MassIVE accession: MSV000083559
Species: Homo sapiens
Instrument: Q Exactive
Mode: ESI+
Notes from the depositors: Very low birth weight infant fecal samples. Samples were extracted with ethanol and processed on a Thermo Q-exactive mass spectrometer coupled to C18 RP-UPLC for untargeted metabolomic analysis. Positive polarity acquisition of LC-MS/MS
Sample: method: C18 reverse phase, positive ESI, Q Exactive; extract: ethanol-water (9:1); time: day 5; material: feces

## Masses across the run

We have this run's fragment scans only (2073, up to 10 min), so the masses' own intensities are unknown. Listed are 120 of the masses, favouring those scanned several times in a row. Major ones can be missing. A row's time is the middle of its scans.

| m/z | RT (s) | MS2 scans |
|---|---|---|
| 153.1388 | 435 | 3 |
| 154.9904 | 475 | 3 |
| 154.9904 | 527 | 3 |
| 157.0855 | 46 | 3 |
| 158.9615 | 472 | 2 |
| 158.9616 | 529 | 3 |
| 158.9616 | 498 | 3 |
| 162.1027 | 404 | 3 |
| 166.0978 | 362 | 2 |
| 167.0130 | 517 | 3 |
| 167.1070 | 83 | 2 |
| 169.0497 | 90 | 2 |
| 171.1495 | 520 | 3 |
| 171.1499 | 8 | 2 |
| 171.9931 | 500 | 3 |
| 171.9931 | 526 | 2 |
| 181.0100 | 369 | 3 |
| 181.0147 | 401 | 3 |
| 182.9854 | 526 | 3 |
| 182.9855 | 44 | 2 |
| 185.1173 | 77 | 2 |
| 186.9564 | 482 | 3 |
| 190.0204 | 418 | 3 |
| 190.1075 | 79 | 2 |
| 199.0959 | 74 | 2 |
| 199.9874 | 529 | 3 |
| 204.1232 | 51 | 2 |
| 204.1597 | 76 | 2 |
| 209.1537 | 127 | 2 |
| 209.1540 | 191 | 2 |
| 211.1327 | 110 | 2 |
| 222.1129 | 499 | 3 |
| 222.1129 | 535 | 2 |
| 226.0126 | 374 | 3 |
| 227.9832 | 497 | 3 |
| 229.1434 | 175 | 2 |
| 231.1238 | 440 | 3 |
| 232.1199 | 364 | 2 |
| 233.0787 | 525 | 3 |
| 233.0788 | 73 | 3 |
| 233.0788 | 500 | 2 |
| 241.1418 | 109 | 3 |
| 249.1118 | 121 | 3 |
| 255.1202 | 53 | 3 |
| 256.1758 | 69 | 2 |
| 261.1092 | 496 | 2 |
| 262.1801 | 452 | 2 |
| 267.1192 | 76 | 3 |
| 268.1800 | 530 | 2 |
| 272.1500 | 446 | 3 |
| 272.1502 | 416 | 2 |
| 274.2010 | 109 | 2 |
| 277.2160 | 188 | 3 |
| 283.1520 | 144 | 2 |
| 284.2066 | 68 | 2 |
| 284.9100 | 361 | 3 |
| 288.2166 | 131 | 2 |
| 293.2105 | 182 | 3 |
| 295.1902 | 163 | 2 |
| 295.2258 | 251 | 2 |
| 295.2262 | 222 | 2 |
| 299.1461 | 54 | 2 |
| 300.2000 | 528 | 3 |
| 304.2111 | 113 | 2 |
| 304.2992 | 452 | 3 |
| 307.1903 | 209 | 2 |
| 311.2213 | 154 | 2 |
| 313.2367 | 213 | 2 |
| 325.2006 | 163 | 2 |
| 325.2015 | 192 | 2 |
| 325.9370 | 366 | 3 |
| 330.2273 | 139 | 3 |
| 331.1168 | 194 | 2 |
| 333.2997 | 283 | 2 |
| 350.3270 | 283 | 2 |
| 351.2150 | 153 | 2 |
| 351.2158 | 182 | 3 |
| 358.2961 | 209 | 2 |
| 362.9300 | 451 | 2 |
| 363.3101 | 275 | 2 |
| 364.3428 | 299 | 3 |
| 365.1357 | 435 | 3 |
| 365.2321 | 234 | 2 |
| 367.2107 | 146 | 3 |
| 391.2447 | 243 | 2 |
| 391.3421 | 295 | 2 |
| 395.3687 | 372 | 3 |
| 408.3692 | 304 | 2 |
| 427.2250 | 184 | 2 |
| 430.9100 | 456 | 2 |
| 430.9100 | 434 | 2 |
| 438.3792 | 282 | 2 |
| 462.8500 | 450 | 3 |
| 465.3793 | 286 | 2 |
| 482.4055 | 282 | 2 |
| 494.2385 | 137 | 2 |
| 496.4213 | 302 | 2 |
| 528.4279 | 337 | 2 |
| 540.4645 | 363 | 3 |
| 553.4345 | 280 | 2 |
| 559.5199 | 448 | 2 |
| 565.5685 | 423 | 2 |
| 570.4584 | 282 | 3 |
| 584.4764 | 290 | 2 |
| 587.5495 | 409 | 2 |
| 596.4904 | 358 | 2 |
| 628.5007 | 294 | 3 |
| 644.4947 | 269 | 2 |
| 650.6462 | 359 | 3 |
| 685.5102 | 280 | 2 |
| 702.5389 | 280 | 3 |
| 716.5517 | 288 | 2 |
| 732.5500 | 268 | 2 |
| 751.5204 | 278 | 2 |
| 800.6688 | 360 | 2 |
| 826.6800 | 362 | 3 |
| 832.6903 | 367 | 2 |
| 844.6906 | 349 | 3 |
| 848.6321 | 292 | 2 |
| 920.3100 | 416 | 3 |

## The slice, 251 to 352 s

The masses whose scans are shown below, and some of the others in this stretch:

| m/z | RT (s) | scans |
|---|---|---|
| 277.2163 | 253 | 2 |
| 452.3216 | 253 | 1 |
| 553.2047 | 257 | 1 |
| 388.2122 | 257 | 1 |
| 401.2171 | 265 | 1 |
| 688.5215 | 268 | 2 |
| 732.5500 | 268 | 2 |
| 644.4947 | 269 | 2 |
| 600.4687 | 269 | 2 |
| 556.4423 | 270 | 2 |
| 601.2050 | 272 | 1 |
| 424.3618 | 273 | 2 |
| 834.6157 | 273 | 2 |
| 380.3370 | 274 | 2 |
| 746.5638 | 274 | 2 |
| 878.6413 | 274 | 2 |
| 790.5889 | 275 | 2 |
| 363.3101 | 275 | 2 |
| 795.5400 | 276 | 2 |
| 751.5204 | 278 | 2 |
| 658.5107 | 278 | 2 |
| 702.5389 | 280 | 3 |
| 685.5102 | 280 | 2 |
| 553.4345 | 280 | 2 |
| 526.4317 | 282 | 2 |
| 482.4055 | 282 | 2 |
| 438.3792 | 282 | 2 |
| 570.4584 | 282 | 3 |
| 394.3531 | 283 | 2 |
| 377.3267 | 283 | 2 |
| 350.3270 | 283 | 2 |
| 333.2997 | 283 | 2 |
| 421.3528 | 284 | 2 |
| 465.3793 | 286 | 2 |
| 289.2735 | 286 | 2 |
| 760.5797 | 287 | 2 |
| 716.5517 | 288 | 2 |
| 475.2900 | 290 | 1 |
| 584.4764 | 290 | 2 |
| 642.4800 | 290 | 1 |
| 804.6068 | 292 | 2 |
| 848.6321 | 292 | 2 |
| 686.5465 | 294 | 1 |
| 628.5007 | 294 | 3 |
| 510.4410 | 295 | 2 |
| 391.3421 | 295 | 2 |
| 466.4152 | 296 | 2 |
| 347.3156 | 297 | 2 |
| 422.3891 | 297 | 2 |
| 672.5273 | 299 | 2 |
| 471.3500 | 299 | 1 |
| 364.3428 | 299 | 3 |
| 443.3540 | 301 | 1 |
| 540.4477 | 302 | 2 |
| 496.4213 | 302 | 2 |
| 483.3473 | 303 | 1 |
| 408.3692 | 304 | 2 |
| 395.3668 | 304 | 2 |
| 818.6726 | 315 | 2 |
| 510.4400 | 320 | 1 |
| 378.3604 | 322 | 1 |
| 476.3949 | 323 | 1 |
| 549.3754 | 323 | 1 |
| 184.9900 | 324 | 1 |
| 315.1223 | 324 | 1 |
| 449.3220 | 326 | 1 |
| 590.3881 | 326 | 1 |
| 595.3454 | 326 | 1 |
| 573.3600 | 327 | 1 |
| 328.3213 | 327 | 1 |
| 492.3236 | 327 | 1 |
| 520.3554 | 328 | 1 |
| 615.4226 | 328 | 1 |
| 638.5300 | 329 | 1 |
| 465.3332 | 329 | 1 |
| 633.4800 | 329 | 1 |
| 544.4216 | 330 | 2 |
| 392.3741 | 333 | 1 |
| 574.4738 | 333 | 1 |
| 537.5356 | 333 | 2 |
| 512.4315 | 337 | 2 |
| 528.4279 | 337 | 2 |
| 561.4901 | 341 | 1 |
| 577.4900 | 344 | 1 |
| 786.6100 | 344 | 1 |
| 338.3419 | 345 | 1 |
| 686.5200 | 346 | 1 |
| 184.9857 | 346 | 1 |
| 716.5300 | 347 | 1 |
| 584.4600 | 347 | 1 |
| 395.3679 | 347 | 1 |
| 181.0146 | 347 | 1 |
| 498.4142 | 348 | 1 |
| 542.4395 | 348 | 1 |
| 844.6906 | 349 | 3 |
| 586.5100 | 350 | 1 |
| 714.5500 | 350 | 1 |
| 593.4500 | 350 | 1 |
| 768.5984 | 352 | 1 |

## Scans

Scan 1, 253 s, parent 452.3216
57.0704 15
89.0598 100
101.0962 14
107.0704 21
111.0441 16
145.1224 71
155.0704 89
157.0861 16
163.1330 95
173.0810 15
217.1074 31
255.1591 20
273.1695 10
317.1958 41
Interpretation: [M+NH4]+ of C22H42O8, probably Bis[2-(2-butoxyethoxy)ethyl] hexandioate, CCCCOCCOCCOC(=O)CCCCC(=O)OCCOCCOCCCC. Confidence 0.71.
Annotated peaks: 57.0704 C4H9+; 89.0598 C4H9O2+; 101.0962 C6H13O+; 107.0704 C4H11O3+; 111.0441 C6H7O2+; 145.1224 C8H17O2+; 155.0704 C8H11O3+; 157.0861 C8H13O3+; 163.1330 C8H19O3+; 173.0810 C8H13O4+; 217.1074 C10H17O5+
Possible structures for C22H42O8 [M+NH4]+ (probability): Bis[2-(2-butoxyethoxy)ethyl] hexandioate, CCCCOCCOCCOC(=O)CCCCC(=O)OCCOCCOCCCC 71%; bis[2-(2-butoxyethoxy)ethyl] 2-propylpropanedioate, CCCCOCCOCCOC(=O)C(CCC)C(=O)OCCOCCOCCCC 3%; something else 26%

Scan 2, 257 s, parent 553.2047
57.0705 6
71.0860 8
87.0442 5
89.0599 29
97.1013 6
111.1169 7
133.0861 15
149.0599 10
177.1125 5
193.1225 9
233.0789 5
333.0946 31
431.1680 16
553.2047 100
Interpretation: Tentative composition C28H34NaO10+. A better scan would help confirm this. Confidence 0.69.
Annotated peaks: 57.0705 C4H9+; 71.0860 C5H11+; 87.0442 C4H7O2+; 89.0599 C4H9O2+; 97.1013 C7H13+; 111.1169 C8H15+; 133.0861 C6H13O3+; 149.0599 C9H9O2+; 177.1125 C8H17O4+; 193.1225 C12H17O2+; 233.0789 C11H14NaO4+; 333.0946 C15H18NaO7+; 431.1680 C21H28NaO8+ (loss of C7H6O2); 553.2047 C28H34NaO10+ (precursor)

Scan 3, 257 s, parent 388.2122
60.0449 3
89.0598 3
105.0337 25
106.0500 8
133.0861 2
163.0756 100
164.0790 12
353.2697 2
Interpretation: Tentative composition C22H30NO5+. Confidence 0.90.
Annotated peaks: 105.0337 C7H5O+; 163.0756 C10H11O2+

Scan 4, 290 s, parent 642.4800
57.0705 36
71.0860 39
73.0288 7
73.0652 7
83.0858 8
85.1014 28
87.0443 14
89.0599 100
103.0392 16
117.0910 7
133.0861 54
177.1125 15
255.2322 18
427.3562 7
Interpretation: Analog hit: Polidocanol | CCCCCCCCCCCCOCCOCCOCCOCCOCCOCCOCCOCCOCCO | [M+NH4]+ | delta +42.0106 | +C2H2O. Formula C32H64O11, [M+NH4]+. Treat the relationship as a lead only.
Annotated peaks: 57.0705 C4H9+; 71.0860 C5H11+; 73.0652 C4H9O+; 83.0858 C6H11+; 85.1014 C6H13+; 87.0443 C4H7O2+; 89.0599 C4H9O2+; 117.0910 C6H13O2+; 133.0861 C6H13O3+; 177.1125 C8H17O4+; 255.2322 C16H31O2+

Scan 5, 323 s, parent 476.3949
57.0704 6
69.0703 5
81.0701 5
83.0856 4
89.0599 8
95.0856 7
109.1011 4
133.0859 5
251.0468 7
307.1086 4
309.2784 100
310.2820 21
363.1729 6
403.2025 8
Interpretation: Ion formula C26H54NO6+; adduct and structure open. Some main peaks are unassigned, so the spectrum may be mixed.

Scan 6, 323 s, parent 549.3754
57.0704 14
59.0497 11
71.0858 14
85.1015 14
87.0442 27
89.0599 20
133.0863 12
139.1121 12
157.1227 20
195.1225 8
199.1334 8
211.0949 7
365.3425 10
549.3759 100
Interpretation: Tentative composition C30H54NaO7+.
Annotated peaks: 57.0704 C4H9+; 59.0497 C3H7O+; 71.0858 C5H11+; 85.1015 C6H13+; 87.0442 C4H7O2+; 139.1121 C9H15O+; 157.1227 C9H17O2+; 195.1225 C8H19O5+; 199.1334 C11H19O3+; 211.0949 C9H16NaO4+; 365.3425 C24H45O2+ (loss of C6H9NaO5); 549.3759 C30H54NaO7+ (precursor)

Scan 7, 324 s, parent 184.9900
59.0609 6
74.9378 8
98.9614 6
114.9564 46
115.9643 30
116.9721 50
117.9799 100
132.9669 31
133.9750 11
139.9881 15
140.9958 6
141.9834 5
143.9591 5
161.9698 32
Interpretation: Likely inorganic or metal-containing ion. Confidence 0.80.

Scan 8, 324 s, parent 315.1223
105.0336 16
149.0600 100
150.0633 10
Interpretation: [M+H]+ of C18H18O5, probably Diethylene glycol dibenzoate, O=C(OCCOCCOC(=O)c1ccccc1)c1ccccc1. Confidence 0.84.
Annotated peaks: 105.0336 C7H5O+ benzoyl; 149.0600 C9H9O2+ (loss of C9H10O3)
Possible structures for C18H18O5 [M+H]+ (probability): Diethylene glycol dibenzoate, O=C(OCCOCCOC(=O)c1ccccc1)c1ccccc1 84%; something else 16%

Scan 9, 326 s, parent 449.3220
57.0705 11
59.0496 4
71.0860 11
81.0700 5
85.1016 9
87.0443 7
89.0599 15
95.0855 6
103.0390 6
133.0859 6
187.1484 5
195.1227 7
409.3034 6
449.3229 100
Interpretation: Tentative composition C25H46NaO5+. A better scan would help confirm this. Confidence 0.60.
Annotated peaks: 57.0705 C4H9+; 59.0496 C3H7O+; 71.0860 C5H11+; 81.0700 C6H9+; 85.1016 C6H13+; 87.0443 C4H7O2+; 95.0855 C7H11+; 103.0390 C4H7O3+; 187.1484 C14H19+; 195.1227 C8H19O5+; 449.3229 C25H46NaO5+ (precursor)

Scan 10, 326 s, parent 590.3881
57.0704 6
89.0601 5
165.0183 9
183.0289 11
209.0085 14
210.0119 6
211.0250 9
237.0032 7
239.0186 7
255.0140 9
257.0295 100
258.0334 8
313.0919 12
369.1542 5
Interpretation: Small ions: 89.0601 C4H9O2+, 57.0704 C4H9+.

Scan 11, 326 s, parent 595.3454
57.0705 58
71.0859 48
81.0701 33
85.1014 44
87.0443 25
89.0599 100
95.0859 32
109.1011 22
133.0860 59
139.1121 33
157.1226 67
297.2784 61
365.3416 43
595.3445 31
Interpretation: Tentative formulas, best first: C32H51O10+ 0.11. Small ions: 157.1226 C9H17O2+, 139.1121 C9H15O+, 109.1011 C8H13+, 95.0859 C7H11+, 89.0599 C4H9O2+, 87.0443 C4H7O2+, 85.1014 C6H13+, 81.0701 C6H9+, 71.0859 C5H11+, 57.0705 C4H9+. Often a marker: 89.0599 (polyethylene glycol unit); isomers are possible.

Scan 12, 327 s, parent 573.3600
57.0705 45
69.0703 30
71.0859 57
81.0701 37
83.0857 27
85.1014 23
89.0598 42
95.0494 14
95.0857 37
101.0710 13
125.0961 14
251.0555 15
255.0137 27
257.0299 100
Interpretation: Small ions: 101.0710 C4H9N2O+, 95.0857 C7H11+, 95.0494 C6H7O+, 89.0598 C4H9O2+, 85.1014 C6H13+, 83.0857 C6H11+, 81.0701 C6H9+, 71.0859 C5H11+, 69.0703 C5H9+, 57.0705 C4H9+. Often a marker: 89.0598 (polyethylene glycol unit); isomers are possible.

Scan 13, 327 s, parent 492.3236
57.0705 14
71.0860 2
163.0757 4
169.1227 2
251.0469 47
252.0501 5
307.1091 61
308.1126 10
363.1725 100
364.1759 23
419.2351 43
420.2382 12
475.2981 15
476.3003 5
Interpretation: [M+NH4]+ of C28H43O4P; best candidate, uncertain: bis(2,4-ditert-butylphenyl) hydrogen phosphate, CC(C)(C)c1ccc(OP(=O)(O)Oc2ccc(C(C)(C)C)cc2C(C)(C)C)c(C(C)(C)C)c1. Confidence 0.64.
Annotated peaks: 57.0705 C4H9+; 251.0469 C12H12O4P+; 307.1091 C16H20O4P+ (loss of C12H27N); 363.1725 C20H28O4P+ (loss of C8H19N); 419.2351 C24H36O4P+ (loss of C4H11N); 475.2981 C28H44O4P+ (loss of NH3)
Possible structures for C28H43O4P [M+NH4]+ (probability): bis(2,4-ditert-butylphenyl) hydrogen phosphate, CC(C)(C)c1ccc(OP(=O)(O)Oc2ccc(C(C)(C)C)cc2C(C)(C)C)c(C(C)(C)C)c1 64%; bis(2,6-ditert-butylphenyl) hydrogen phosphate, CC(C)(C)c1cccc(C(C)(C)C)c1OP(=O)(O)Oc1c(C(C)(C)C)cccc1C(C)(C)C 4%; bis(3,5-ditert-butylphenyl) hydrogen phosphate, CC(C)(C)c1cc(OP(=O)(O)Oc2cc(C(C)(C)C)cc(C(C)(C)C)c2)cc(C(C)(C)C)c1 3%; something else 29%

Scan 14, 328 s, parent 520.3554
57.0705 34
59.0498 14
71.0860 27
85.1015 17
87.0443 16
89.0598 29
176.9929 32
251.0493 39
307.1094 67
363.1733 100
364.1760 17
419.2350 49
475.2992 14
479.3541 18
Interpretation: Tentative composition C30H51NO4P+. Confidence 0.58.
Annotated peaks: 57.0705 C4H9+; 59.0498 C3H7O+; 71.0860 C5H11+; 85.1015 C6H13+; 307.1094 C16H20O4P+; 363.1733 C20H28O4P+ (loss of C10H23N); 419.2350 C24H36O4P+ (loss of C6H15N); 475.2992 C28H44O4P+ (loss of C2H7N); 479.3541 C28H50NO3P+•
Possible structures for C30H47O4P [M+NH4]+ (probability): bis(2,4-ditert-butylphenyl) ethyl phosphate, CCOP(=O)(Oc1ccc(C(C)(C)C)cc1C(C)(C)C)Oc1ccc(C(C)(C)C)cc1C(C)(C)C 53%; something else 47%

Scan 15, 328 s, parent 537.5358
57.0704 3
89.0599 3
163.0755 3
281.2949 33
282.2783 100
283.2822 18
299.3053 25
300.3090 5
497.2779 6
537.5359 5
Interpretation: Tentatively N-[2-(hexadecanoylamino)ethyl]hexadecanamide, CCCCCCCCCCCCCCCC(=O)NCCNC(=O)CCCCCCCCCCCCCCC or a related isomer (C34H68N2O2, [M+H]+). Confidence 0.68.
Annotated peaks: 281.2949 C18H37N2+; 282.2783 C18H36NO+; 299.3053 C18H39N2O+; 537.5359 C34H69N2O2+ (precursor)

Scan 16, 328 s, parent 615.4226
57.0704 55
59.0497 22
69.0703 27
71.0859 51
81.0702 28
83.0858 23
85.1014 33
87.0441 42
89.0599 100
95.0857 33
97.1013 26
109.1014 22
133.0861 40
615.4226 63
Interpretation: Likely formula C35H60O7 ([M+Na]+, ion C35H60NaO7+). A better scan would help confirm this. Confidence 0.71.
Annotated peaks: 57.0704 C4H9+; 59.0497 C3H7O+; 69.0703 C5H9+; 71.0859 C5H11+; 81.0702 C6H9+; 83.0858 C6H11+; 85.1014 C6H13+; 87.0441 C4H7O2+; 95.0857 C7H11+; 97.1013 C7H13+; 109.1014 C8H13+; 615.4226 C35H60NaO7+ (precursor)

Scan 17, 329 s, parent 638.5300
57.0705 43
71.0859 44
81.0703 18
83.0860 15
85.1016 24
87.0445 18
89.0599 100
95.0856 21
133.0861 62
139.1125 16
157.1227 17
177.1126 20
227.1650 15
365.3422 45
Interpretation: Small ions: 157.1227 C9H17O2+, 139.1125 C9H15O+, 95.0856 C7H11+, 89.0599 C4H9O2+, 87.0445 C4H7O2+, 85.1016 C6H13+, 83.0860 C6H11+, 81.0703 C6H9+, 71.0859 C5H11+, 57.0705 C4H9+. Often a marker: 89.0599 (polyethylene glycol unit); isomers are possible.

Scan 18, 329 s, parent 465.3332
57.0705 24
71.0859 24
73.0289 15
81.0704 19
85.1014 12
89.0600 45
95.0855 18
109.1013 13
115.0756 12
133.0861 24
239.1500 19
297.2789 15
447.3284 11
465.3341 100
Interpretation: Likely formula C29H46O3 ([M+Na]+, ion C29H46NaO3+). Another ion of the same compound would help confirm this. Confidence 0.75.
Annotated peaks: 57.0705 C4H9+; 71.0859 C5H11+; 73.0289 C3H5O2+; 81.0704 C6H9+; 85.1014 C6H13+; 95.0855 C7H11+; 109.1013 C8H13+; 115.0756 C6H11O2+; 297.2789 C19H37O2+ (loss of C10H9NaO); 465.3341 C29H46NaO3+ (precursor)

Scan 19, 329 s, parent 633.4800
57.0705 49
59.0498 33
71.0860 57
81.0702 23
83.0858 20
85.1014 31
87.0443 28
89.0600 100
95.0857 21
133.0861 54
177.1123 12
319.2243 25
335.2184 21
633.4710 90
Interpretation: Small ions: 133.0861 C6H13O3+, 95.0857 C7H11+, 89.0600 C4H9O2+, 87.0443 C4H7O2+, 85.1014 C6H13+, 83.0858 C6H11+, 81.0702 C6H9+, 71.0860 C5H11+, 59.0498 C3H7O+, 57.0705 C4H9+. Often a marker: 133.0861 (polyethylene glycol unit), 89.0600 (polyethylene glycol unit); isomers are possible.

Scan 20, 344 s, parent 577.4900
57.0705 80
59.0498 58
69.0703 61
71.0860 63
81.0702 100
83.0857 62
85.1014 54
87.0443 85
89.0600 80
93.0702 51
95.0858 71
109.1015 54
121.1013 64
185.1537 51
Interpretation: Small ions: 121.1013 C9H13+, 109.1015 C8H13+, 95.0858 C7H11+, 93.0702 C7H9+, 89.0600 C4H9O2+, 87.0443 C4H7O2+, 85.1014 C6H13+, 83.0857 C6H11+, 81.0702 C6H9+, 71.0860 C5H11+, 69.0703 C5H9+, 59.0498 C3H7O+, 57.0705 C4H9+. Often a marker: 89.0600 (polyethylene glycol unit); isomers are possible.

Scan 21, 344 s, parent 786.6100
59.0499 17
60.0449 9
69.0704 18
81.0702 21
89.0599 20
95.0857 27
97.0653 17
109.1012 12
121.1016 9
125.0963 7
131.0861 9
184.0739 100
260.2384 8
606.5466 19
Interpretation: Losses from the precursor: C6H12O6 to 606.5466. Small ions: 131.0861 C10H11+, 125.0963 C8H13O+, 121.1016 C9H13+, 109.1012 C8H13+, 97.0653 C6H9O+, 95.0857 C7H11+, 89.0599 C4H9O2+, 81.0702 C6H9+, 69.0704 C5H9+, 60.0449 C2H6NO+, 59.0499 C3H7O+. Often a marker: 89.0599 (polyethylene glycol unit); isomers are possible.

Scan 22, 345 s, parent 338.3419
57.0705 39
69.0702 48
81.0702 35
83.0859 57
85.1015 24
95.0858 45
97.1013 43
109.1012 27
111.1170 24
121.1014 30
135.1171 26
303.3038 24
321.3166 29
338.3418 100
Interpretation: Likely formula C22H43NO ([M+H]+, ion C22H44NO+). Confidence 0.92.
Annotated peaks: 57.0705 C4H9+; 69.0702 C5H9+; 81.0702 C6H9+; 83.0859 C6H11+; 85.1015 C6H13+; 95.0858 C7H11+; 97.1013 C7H13+; 109.1012 C8H13+; 111.1170 C8H15+; 121.1014 C9H13+; 135.1171 C10H15+; 303.3038 C22H39+ (loss of H2O + NH3); 321.3166 C22H41O+ (loss of NH3); 338.3418 C22H44NO+ (precursor)

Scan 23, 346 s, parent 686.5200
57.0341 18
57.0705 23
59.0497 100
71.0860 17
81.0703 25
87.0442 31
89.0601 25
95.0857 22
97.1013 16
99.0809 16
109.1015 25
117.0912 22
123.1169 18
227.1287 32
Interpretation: Tentative composition C38H72NO9+.
Annotated peaks: 57.0341 C3H5O+; 57.0705 C4H9+; 59.0497 C3H7O+; 71.0860 C5H11+; 81.0703 C6H9+; 87.0442 C4H7O2+; 95.0857 C7H11+; 97.1013 C7H13+; 99.0809 C6H11O+; 109.1015 C8H13+; 117.0912 C6H13O2+; 123.1169 C9H15+; 227.1287 C12H19O4+

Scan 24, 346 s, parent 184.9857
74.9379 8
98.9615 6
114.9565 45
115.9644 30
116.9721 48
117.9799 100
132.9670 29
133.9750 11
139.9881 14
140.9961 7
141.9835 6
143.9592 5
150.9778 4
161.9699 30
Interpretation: Likely inorganic or metal-containing ion. Confidence 0.80.

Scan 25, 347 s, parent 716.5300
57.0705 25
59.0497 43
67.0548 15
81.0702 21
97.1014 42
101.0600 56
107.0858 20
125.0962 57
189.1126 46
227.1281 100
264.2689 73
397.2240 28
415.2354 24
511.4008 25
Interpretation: Ion formula C39H74NO10+; adduct and structure open. Confidence 0.99.
Annotated peaks: 57.0705 C4H9+; 59.0497 C3H7O+; 67.0548 C5H7+; 81.0702 C6H9+; 97.1014 C7H13+; 101.0600 C5H9O2+; 107.0858 C8H11+; 125.0962 C8H13O+; 189.1126 C9H17O4+; 227.1281 C12H19O4+; 264.2689 C18H34N+; 415.2354 C21H35O8+; 511.4008 C30H55O6+

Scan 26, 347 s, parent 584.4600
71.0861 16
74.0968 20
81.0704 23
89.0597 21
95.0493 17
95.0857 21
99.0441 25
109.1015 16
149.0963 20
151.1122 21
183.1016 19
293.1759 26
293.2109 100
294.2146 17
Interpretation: Small ions: 151.1122 C10H15O+, 149.0963 C10H13O+, 109.1015 C8H13+, 95.0857 C7H11+, 95.0493 C6H7O+, 89.0597 C4H9O2+, 81.0704 C6H9+, 74.0968 C4H12N+, 71.0861 C5H11+. Often a marker: 89.0597 (polyethylene glycol unit); isomers are possible.

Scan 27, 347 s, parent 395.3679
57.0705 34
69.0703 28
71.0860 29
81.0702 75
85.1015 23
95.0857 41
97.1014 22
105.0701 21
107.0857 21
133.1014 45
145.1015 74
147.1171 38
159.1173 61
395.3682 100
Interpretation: Likely formula C29H50O2 ([M+H-2H2O]+, ion C29H47+). Confidence 0.86.
Annotated peaks: 57.0705 C4H9+; 69.0703 C5H9+; 71.0860 C5H11+; 81.0702 C6H9+; 85.1015 C6H13+; 95.0857 C7H11+; 97.1014 C7H13+; 105.0701 C8H9+; 107.0857 C8H11+; 133.1014 C10H13+; 145.1015 C11H13+; 147.1171 C11H15+; 159.1173 C12H15+; 395.3682 C29H47+ (precursor)

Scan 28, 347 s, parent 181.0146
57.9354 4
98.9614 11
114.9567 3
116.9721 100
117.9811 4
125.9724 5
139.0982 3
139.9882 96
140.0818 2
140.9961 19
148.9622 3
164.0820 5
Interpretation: Likely inorganic or metal-containing ion. Confidence 0.80.

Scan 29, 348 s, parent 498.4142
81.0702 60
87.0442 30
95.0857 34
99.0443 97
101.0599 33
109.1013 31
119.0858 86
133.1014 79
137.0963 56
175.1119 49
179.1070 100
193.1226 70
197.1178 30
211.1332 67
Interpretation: Tentative composition C29H56NO5+. Another ion of the same compound would help confirm this. Confidence 0.71.
Annotated peaks: 81.0702 C6H9+; 87.0442 C4H7O2+; 95.0857 C7H11+; 99.0443 C5H7O2+; 101.0599 C5H9O2+; 109.1013 C8H13+; 119.0858 C9H11+; 133.1014 C10H13+; 137.0963 C9H13O+; 175.1119 C12H15O+; 179.1070 C11H15O2+; 193.1226 C12H17O2+; 197.1178 C11H17O3+; 211.1332 C12H19O3+

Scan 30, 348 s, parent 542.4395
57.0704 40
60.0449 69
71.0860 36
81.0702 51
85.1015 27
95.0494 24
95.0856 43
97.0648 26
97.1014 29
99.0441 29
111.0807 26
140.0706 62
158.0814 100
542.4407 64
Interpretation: Tentative composition C31H60NO6+. A better scan would help confirm this. Confidence 0.79.
Annotated peaks: 57.0704 C4H9+; 71.0860 C5H11+; 81.0702 C6H9+; 85.1015 C6H13+; 95.0494 C6H7O+; 95.0856 C7H11+; 97.0648 C6H9O+; 97.1014 C7H13+; 99.0441 C5H7O2+; 111.0807 C7H11O+; 158.0814 C7H12NO3+; 542.4407 C31H60NO6+ (precursor)

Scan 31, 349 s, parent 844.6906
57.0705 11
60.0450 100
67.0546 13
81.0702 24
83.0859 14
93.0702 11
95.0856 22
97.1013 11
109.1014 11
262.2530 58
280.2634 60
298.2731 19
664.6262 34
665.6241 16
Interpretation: A weak lead: HexCer 42:1;O4, C48H93NO10, [M+H]+. Confidence 0.62.
Annotated peaks: 57.0705 C4H9+; 60.0450 C2H6NO+; 67.0546 C5H7+; 81.0702 C6H9+; 83.0859 C6H11+; 93.0702 C7H9+; 95.0856 C7H11+; 97.1013 C7H13+; 109.1014 C8H13+; 262.2530 C18H32N+; 280.2634 C18H34NO+; 298.2731 C18H36NO2+; 664.6262 C42H82NO4+ (loss of C6H12O6); 665.6241 C46H81O2+

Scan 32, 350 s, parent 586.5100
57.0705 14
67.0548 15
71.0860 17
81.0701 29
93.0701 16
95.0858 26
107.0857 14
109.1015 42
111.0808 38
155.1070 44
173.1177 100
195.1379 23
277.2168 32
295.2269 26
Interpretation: Small ions: 173.1177 C9H17O3+, 155.1070 C9H15O2+, 111.0808 C7H11O+, 109.1015 C8H13+, 107.0857 C8H11+, 95.0858 C7H11+, 93.0701 C7H9+, 81.0701 C6H9+, 71.0860 C5H11+, 67.0548 C5H7+, 57.0705 C4H9+.

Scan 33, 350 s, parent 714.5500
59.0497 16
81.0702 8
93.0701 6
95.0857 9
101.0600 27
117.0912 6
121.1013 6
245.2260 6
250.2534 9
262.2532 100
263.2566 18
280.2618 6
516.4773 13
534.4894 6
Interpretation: A weak lead: HexCer 34:2;O3, C40H75NO9, [M+H]+. Confidence 0.63.
Annotated peaks: 59.0497 C3H7O+; 81.0702 C6H9+; 93.0701 C7H9+; 95.0857 C7H11+; 101.0600 C5H9O2+; 117.0912 C6H13O2+; 121.1013 C9H13+; 245.2260 C18H29+; 250.2534 C17H32N+; 262.2532 C18H32N+; 516.4773 C34H62NO2+ (loss of C6H14O7); 534.4894 C34H64NO3+ (loss of C6H12O6)

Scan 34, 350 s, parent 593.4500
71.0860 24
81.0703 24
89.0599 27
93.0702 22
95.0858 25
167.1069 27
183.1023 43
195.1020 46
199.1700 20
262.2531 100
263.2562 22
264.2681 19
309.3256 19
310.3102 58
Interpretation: Small ions: 95.0858 C7H11+, 93.0702 C7H9+, 89.0599 C4H9O2+, 81.0703 C6H9+, 71.0860 C5H11+. Often a marker: 89.0599 (polyethylene glycol unit); isomers are possible.

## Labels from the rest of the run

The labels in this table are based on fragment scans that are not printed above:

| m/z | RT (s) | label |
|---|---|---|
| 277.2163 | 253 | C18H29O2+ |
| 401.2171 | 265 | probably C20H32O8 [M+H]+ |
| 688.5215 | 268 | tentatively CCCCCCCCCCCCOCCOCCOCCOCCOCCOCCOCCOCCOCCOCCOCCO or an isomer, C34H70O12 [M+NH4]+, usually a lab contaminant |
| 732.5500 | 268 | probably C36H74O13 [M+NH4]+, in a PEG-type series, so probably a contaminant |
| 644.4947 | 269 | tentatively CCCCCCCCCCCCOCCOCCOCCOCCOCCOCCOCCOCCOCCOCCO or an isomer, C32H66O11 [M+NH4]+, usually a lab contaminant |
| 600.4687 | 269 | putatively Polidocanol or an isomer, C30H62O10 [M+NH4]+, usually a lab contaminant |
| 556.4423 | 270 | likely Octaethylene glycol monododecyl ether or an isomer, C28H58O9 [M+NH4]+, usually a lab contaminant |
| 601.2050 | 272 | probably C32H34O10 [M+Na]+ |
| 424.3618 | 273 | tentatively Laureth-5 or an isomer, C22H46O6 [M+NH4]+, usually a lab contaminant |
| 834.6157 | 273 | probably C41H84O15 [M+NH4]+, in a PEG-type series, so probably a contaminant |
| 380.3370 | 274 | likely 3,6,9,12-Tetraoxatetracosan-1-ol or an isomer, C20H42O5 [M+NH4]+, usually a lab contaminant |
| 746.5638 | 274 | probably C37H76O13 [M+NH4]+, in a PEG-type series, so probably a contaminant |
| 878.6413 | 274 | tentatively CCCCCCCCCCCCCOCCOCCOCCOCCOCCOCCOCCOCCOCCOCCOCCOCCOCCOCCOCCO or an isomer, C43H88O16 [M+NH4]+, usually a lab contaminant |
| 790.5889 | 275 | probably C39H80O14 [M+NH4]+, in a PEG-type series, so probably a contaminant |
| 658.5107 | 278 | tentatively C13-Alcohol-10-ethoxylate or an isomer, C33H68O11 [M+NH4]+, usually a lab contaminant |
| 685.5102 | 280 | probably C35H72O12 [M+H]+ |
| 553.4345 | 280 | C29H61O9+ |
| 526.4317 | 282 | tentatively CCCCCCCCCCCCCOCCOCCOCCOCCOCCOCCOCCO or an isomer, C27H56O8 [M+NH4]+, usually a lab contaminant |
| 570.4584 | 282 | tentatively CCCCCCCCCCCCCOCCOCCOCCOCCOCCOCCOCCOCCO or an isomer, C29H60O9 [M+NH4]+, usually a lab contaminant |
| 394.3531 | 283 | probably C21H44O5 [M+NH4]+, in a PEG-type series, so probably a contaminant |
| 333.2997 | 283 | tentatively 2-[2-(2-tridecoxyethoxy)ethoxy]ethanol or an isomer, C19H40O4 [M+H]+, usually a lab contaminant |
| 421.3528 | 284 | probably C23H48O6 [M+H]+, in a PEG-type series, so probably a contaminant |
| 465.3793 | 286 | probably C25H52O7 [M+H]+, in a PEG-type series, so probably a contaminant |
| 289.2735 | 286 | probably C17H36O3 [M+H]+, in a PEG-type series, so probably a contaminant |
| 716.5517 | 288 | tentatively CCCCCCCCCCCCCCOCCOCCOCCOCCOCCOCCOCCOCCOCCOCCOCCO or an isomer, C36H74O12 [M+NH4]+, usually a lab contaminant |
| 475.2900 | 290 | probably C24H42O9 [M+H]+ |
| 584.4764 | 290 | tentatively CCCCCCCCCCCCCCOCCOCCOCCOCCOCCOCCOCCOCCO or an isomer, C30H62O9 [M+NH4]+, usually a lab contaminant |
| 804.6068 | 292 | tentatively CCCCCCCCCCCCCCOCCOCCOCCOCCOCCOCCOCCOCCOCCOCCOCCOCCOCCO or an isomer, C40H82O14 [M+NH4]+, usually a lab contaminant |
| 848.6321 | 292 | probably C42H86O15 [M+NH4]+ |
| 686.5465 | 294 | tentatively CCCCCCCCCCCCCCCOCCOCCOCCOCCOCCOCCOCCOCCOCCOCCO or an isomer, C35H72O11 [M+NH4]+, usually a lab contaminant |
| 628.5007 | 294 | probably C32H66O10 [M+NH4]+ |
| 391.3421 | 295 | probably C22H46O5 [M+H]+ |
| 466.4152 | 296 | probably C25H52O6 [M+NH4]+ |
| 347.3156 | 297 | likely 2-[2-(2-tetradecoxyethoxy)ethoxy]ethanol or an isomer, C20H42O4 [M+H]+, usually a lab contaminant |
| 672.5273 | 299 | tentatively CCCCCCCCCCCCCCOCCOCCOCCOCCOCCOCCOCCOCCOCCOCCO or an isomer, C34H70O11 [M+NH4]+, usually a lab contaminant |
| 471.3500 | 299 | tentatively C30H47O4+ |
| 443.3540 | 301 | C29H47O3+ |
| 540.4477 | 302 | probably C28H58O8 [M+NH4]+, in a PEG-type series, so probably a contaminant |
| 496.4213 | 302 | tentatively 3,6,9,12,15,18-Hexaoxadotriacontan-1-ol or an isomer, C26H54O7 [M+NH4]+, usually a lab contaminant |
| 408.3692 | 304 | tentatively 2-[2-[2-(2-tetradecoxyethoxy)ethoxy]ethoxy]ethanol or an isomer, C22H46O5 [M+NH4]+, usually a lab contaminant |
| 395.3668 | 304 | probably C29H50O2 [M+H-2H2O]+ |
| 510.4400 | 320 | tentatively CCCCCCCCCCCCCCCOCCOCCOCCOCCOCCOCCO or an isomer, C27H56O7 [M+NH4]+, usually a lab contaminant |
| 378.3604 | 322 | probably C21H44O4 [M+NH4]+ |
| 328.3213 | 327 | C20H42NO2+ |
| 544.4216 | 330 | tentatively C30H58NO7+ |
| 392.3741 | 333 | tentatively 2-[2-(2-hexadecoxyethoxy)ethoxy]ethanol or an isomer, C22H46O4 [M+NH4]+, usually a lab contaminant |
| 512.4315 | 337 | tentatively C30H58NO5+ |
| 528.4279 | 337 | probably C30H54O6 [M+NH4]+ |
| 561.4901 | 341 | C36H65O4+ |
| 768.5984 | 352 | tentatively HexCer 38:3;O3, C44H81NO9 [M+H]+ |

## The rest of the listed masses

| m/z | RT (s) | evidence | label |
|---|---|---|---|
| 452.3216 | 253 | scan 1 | likely Bis[2-(2-butoxyethoxy)ethyl] hexandioate, C22H42O8 [M+NH4]+, usually a lab contaminant |
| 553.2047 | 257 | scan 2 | tentatively C28H34NaO10+ |
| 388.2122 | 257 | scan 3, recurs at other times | tentatively C22H30NO5+ (perhaps background, or a peak's tail) |
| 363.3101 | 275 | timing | probably [M+H]+ of the molecule that gives 380.3370 (likely 3,6,9,12-Tetraoxatetracosan-1-ol or an isomer), usually a lab contaminant |
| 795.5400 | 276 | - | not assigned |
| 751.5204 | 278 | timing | probably [M+Na]+ of the molecule that gives 746.5638 (C37H76O13), in a PEG-type series, so probably a contaminant |
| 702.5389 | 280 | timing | probably [M+NH4]+ of the molecule that gives 685.5102 (C35H72O12) |
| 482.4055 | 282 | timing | probably [M+NH4]+ of the molecule that gives 465.3793 (C25H52O7), in a PEG-type series, so probably a contaminant |
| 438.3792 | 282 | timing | probably [M+NH4]+ of the molecule that gives 421.3528 (C23H48O6), in a PEG-type series, so probably a contaminant |
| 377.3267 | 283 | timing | probably [M+H]+ of the molecule that gives 394.3531 (C21H44O5), in a PEG-type series, so probably a contaminant |
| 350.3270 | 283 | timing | probably [M+NH4]+ of the molecule that gives 333.2997 (tentatively 2-[2-(2-tridecoxyethoxy)ethoxy]ethanol or an isomer), usually a lab contaminant |
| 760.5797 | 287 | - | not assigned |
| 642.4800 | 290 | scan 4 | probably C32H64O11 [M+NH4]+ |
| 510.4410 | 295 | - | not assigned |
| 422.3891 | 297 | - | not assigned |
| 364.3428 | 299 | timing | probably [M+NH4]+ of the molecule that gives 347.3156 (likely 2-[2-(2-tetradecoxyethoxy)ethoxy]ethanol or an isomer), usually a lab contaminant |
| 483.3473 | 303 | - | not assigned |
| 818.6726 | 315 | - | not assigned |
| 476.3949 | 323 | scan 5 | probably C26H54NO6+ (the spectrum may be mixed) |
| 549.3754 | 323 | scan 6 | tentatively C30H54NaO7+ |
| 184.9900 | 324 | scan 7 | probably an inorganic or metal-containing ion |
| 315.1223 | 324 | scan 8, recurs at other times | likely Diethylene glycol dibenzoate, C18H18O5 [M+H]+, usually a lab contaminant (perhaps background, or a peak's tail) |
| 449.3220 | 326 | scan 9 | tentatively C25H46NaO5+ |
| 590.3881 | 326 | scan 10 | not assigned |
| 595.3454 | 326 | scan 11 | not assigned |
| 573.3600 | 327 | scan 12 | not assigned |
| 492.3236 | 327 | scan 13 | tentatively bis(2,4-ditert-butylphenyl) hydrogen phosphate, C28H43O4P [M+NH4]+, usually a lab contaminant |
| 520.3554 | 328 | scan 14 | tentatively C30H51NO4P+ |
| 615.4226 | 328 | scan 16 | probably C35H60O7 [M+Na]+ |
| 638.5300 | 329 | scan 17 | not assigned |
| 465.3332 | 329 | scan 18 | probably C29H46O3 [M+Na]+ |
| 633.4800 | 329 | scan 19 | not assigned |
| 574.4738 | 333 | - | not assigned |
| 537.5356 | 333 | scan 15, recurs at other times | tentatively N-[2-(hexadecanoylamino)ethyl]hexadecanamide or an isomer, C34H68N2O2 [M+H]+, usually a lab contaminant (perhaps background, or a peak's tail) |
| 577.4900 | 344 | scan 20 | not assigned |
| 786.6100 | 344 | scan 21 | not assigned |
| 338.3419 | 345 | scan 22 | probably C22H43NO [M+H]+ |
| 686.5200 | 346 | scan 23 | tentatively C38H72NO9+ |
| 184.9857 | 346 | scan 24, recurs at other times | probably an inorganic or metal-containing ion (perhaps background, or a peak's tail) |
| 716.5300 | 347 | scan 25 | C39H74NO10+ |
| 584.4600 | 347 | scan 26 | not assigned |
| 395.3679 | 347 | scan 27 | probably C29H50O2 [M+H-2H2O]+ |
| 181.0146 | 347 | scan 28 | probably an inorganic or metal-containing ion |
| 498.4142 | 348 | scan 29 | tentatively C29H56NO5+ |
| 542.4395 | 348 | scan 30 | tentatively C31H60NO6+ |
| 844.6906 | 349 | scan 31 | tentatively HexCer 42:1;O4, C48H93NO10 [M+H]+ |
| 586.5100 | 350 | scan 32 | not assigned |
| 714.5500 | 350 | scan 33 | tentatively HexCer 34:2;O3, C40H75NO9 [M+H]+ |
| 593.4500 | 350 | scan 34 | not assigned |

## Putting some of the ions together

- At 274 s, 2 masses probably come from one molecule, likely 3,6,9,12-Tetraoxatetracosan-1-ol or an isomer (C20H42O5), usually a lab contaminant: 380.3370 [M+NH4]+ and 363.3101 [M+H]+.
- At 274 s, 2 masses probably come from one molecule, C37H76O13, in a PEG-type series, so probably a contaminant: 746.5638 [M+NH4]+ and 751.5204 [M+Na]+.
- At 280 s, 2 masses probably come from one molecule, C35H72O12: 685.5102 [M+H]+ and 702.5389 [M+NH4]+.
- At 283 s, 2 masses probably come from one molecule, C21H44O5, in a PEG-type series, so probably a contaminant: 394.3531 [M+NH4]+ and 377.3267 [M+H]+.
- At 283 s, 2 masses probably come from one molecule, tentatively 2-[2-(2-tridecoxyethoxy)ethoxy]ethanol or an isomer (C19H40O4), usually a lab contaminant: 333.2997 [M+H]+ and 350.3270 [M+NH4]+.
- At 284 s, 2 masses probably come from one molecule, C23H48O6, in a PEG-type series, so probably a contaminant: 421.3528 [M+H]+ and 438.3792 [M+NH4]+.
- At 286 s, 2 masses probably come from one molecule, C25H52O7, in a PEG-type series, so probably a contaminant: 465.3793 [M+H]+ and 482.4055 [M+NH4]+.
- At 297 s, 2 masses probably come from one molecule, likely 2-[2-(2-tetradecoxyethoxy)ethoxy]ethanol or an isomer (C20H42O4), usually a lab contaminant: 347.3156 [M+H]+ and 364.3428 [M+NH4]+.